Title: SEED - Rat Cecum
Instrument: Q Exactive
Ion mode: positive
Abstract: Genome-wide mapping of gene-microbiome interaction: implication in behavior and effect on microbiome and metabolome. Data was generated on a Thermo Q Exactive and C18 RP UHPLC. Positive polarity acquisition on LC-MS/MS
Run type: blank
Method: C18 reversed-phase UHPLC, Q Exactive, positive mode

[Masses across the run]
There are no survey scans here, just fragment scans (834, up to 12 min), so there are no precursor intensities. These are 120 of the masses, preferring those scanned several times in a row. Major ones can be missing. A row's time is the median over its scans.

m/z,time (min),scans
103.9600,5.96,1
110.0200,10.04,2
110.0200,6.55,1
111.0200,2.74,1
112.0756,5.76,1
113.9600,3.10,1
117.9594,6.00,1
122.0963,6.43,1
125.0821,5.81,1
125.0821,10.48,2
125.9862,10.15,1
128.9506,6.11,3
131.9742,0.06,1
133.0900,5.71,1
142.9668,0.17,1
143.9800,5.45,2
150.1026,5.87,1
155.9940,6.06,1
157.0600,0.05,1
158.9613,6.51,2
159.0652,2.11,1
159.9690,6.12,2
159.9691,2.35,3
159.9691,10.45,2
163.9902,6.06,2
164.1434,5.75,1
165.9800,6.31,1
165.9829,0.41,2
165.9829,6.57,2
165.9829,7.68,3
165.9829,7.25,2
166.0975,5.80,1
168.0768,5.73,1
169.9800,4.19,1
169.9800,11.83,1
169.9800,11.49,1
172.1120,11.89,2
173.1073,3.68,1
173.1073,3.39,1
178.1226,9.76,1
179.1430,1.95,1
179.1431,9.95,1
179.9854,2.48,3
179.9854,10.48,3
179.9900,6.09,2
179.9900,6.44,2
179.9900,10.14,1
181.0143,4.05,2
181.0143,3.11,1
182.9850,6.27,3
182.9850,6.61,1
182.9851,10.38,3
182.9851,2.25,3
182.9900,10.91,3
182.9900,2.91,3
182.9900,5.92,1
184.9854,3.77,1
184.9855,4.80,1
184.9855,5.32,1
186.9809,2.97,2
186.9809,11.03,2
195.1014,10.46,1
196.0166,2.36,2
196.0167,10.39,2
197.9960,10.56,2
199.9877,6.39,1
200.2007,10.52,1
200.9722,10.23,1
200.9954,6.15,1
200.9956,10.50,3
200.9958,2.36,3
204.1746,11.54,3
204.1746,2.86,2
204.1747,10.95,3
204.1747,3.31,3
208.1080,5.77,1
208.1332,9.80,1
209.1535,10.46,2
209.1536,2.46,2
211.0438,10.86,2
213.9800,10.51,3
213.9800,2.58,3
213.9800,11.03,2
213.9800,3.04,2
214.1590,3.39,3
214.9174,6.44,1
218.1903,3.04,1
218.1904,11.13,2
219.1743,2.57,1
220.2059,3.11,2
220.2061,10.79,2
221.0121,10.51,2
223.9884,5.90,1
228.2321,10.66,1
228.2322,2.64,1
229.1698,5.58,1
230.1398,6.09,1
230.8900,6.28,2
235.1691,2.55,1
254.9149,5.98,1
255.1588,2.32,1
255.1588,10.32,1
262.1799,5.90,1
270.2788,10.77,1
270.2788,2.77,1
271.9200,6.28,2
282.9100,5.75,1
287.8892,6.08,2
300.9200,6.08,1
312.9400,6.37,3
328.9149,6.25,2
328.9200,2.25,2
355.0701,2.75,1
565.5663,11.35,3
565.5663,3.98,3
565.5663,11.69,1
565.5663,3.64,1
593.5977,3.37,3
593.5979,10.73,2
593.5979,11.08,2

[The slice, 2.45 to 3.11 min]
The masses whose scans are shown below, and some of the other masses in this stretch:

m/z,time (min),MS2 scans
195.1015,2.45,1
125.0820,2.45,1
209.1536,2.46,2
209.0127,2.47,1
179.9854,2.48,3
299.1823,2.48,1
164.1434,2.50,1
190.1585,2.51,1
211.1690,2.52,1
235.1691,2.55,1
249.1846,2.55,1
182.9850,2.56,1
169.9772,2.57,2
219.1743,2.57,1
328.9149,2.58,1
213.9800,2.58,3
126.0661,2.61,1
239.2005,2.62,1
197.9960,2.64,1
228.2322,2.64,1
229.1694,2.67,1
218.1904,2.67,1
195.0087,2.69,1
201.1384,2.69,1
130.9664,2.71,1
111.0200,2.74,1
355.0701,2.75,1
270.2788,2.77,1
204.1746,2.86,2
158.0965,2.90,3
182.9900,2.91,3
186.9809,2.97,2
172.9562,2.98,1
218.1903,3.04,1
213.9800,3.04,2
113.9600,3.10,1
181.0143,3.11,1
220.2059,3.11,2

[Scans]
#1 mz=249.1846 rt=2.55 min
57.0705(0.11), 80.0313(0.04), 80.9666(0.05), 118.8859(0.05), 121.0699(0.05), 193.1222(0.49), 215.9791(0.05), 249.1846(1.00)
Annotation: Losses from the precursor: C4H8 to 193.1222. Fragments: 193.1222 C12H17O2+, 57.0705 C4H9+. [M+H]+ of C16H24O2; best candidate, uncertain: 3',5'-Bis(tert-butyl)-4'-hydroxyacetophenone, CC(=O)c1cc(C(C)(C)C)c(O)c(C(C)(C)C)c1.
Ranked candidates for C16H24O2 [M+H]+: 0.51 3',5'-Bis(tert-butyl)-4'-hydroxyacetophenone, CC(=O)c1cc(C(C)(C)C)c(O)c(C(C)(C)C)c1 | 0.17 4-tert-butyl-2,2,6,7-tetramethyl-3H-1-benzofuran-5-ol, Cc1c(C)c2c(c(C(C)(C)C)c1O)CC(C)(C)O2 | 0.03 3,5-ditert-butyl-2-hydroxy-6-methylbenzaldehyde, Cc1c(C(C)(C)C)cc(C(C)(C)C)c(O)c1C=O | 0.29 other

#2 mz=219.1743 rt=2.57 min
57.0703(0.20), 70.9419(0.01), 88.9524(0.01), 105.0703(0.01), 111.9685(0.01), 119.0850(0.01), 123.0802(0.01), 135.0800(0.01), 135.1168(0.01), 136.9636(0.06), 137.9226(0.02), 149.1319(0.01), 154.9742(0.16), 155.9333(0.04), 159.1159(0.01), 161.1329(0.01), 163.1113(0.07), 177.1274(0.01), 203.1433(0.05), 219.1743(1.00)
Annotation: Losses from the precursor: C4H8 to 163.1113. Fragment formulas: 203.1433 C14H19O+, 177.1274 C12H17O+, 163.1113 C11H15O+, 159.1159 C12H15+, 135.0800 C9H11O+, 57.0703 C4H9+. Ion C15H23O+, likely [M+H]+ of C15H22O; structure open.
Ranked candidates for C15H22O [M+H]+: 0.22 3,5-Di-tert-butylbenzaldehyde, CC(C)(C)c1cc(C=O)cc(C(C)(C)C)c1 | 0.10 C=C1C=C(C(C)(C)C)C(=O)C(C(C)(C)C)=C1 | 0.68 other

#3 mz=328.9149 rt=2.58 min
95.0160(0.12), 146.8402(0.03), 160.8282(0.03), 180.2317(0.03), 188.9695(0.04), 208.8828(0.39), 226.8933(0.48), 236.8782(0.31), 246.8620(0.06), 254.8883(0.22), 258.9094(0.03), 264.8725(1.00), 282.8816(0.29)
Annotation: Reads as inorganic or metal-containing ion.

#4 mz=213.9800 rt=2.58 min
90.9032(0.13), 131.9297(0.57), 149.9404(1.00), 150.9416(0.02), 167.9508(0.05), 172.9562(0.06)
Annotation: Reads as inorganic or metal-containing ion.

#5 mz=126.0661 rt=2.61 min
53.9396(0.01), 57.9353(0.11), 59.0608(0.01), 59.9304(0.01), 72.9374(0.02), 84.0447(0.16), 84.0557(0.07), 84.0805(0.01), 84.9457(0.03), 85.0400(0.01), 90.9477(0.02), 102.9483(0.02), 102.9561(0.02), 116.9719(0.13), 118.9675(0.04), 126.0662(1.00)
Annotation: Losses from the precursor: C2H2O to 84.0557. Assigned ions: 84.0557 C3H6N3+, 84.0447 C4H6NO+. Ion C5H8N3O+, likely [M+H]+ of C5H7N3O; structure open.

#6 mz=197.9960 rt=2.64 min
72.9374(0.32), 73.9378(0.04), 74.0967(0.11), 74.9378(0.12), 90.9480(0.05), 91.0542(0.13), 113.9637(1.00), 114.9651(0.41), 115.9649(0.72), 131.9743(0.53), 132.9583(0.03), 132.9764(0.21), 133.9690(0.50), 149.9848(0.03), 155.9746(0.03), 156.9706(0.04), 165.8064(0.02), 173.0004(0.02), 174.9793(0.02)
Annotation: Reads as inorganic or metal-containing ion.

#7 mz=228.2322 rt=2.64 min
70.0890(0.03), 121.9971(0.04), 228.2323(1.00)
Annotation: The ion is C14H30NO+. This scan alone may not settle the call.

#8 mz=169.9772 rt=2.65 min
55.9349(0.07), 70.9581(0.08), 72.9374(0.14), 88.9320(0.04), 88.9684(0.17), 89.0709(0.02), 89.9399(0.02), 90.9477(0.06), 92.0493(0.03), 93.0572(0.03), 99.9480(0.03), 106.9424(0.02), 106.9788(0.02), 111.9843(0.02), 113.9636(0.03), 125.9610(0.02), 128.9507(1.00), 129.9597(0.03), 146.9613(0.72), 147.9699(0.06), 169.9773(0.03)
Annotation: Reads as inorganic or metal-containing ion.

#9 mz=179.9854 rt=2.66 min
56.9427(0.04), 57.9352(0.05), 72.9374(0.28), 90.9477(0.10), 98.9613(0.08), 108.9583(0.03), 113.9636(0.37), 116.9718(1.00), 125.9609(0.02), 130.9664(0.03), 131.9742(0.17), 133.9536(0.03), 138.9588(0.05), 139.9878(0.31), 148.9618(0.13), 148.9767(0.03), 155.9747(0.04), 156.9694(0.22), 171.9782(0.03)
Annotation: Probably not a sample metabolite as such: iron adduct ion, FeC5H6N3O+.

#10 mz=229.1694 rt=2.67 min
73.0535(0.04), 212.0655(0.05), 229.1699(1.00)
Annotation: Ion formula probably C15H21N2+. This scan alone may not settle the call.

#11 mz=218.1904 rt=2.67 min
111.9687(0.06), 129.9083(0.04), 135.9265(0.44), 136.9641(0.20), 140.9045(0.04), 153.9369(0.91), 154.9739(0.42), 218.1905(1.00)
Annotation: Reads as inorganic or metal-containing ion.

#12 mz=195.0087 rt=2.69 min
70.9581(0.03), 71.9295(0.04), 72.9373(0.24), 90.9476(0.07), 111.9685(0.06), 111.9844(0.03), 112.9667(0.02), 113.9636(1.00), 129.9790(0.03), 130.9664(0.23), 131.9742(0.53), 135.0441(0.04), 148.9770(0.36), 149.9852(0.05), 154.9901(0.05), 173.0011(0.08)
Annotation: Reads as inorganic or metal-containing ion.

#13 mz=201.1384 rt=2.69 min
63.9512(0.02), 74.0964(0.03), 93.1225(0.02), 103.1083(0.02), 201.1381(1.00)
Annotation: Ion formula probably C13H17N2+.

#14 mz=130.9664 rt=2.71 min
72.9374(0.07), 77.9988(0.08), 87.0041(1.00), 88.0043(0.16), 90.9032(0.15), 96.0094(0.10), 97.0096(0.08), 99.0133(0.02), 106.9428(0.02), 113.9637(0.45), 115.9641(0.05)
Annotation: Reads as inorganic or metal-containing ion. This scan alone may not settle the call.

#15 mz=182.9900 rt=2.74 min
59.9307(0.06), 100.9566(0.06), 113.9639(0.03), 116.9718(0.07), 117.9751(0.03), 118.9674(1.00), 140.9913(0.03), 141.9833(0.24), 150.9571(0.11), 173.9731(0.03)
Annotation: Reads as inorganic or metal-containing ion.

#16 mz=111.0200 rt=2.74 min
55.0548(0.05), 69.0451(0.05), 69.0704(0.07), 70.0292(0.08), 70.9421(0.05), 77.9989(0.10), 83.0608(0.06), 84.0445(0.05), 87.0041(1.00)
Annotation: No confident formula. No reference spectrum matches.

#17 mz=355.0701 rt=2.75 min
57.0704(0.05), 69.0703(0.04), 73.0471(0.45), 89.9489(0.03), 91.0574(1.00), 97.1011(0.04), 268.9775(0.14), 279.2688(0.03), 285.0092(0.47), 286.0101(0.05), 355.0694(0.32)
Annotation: Reads as siloxane background ion.

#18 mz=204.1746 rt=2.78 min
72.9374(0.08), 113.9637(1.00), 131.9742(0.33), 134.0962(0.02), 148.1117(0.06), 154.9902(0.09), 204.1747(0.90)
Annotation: Ion formula probably C14H22N+. The call may need more than this one scan. Much of the strong signal is not assigned to this ion.

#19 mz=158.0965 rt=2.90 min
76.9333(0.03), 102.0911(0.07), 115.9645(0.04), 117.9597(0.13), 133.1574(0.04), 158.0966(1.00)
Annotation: Reads as inorganic or metal-containing ion. This scan alone may not settle the call.

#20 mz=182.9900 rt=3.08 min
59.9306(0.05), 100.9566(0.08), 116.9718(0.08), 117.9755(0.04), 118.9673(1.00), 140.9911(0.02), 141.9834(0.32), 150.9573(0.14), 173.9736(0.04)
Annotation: Reads as inorganic or metal-containing ion.

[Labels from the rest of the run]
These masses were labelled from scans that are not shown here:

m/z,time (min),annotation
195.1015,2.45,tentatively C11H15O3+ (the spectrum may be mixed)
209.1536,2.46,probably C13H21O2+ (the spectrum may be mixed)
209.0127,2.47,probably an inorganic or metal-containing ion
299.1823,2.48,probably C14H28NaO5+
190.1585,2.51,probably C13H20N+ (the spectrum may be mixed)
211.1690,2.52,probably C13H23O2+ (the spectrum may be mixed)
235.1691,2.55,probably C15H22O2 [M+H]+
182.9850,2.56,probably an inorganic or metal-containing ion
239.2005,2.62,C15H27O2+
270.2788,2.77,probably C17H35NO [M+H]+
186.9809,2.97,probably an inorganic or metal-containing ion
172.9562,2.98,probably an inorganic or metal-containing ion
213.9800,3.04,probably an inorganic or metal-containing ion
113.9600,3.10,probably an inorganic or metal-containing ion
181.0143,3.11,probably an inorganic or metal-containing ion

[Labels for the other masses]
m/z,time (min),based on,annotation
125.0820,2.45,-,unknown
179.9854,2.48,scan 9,probably an iron adduct ion
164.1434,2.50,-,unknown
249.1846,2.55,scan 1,"tentatively 3',5'-Bis(tert-butyl)-4'-hydroxyacetophenone, C16H24O2 [M+H]+, usually a lab contaminant"
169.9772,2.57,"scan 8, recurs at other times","probably an inorganic or metal-containing ion (perhaps background, or a peak's tail)"
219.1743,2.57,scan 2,probably C15H22O [M+H]+
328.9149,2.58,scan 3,probably an inorganic or metal-containing ion
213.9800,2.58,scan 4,probably an inorganic or metal-containing ion
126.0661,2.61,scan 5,probably C5H7N3O [M+H]+
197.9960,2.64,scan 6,probably an inorganic or metal-containing ion
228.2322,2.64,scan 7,probably C14H30NO+
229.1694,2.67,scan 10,tentatively C15H21N2+
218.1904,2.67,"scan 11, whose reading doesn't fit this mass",unknown
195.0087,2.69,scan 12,probably an inorganic or metal-containing ion
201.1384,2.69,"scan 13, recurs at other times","tentatively C13H17N2+ (perhaps background, or a peak's tail)"
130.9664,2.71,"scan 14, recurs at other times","probably an inorganic or metal-containing ion (perhaps background, or a peak's tail)"
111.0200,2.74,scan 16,unknown
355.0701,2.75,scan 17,probably a siloxane background ion
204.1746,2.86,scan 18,tentatively C14H22N+ (the spectrum may be mixed)
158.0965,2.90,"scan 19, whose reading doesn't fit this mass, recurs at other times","unknown (perhaps background, or a peak's tail)"
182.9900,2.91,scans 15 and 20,probably an inorganic or metal-containing ion
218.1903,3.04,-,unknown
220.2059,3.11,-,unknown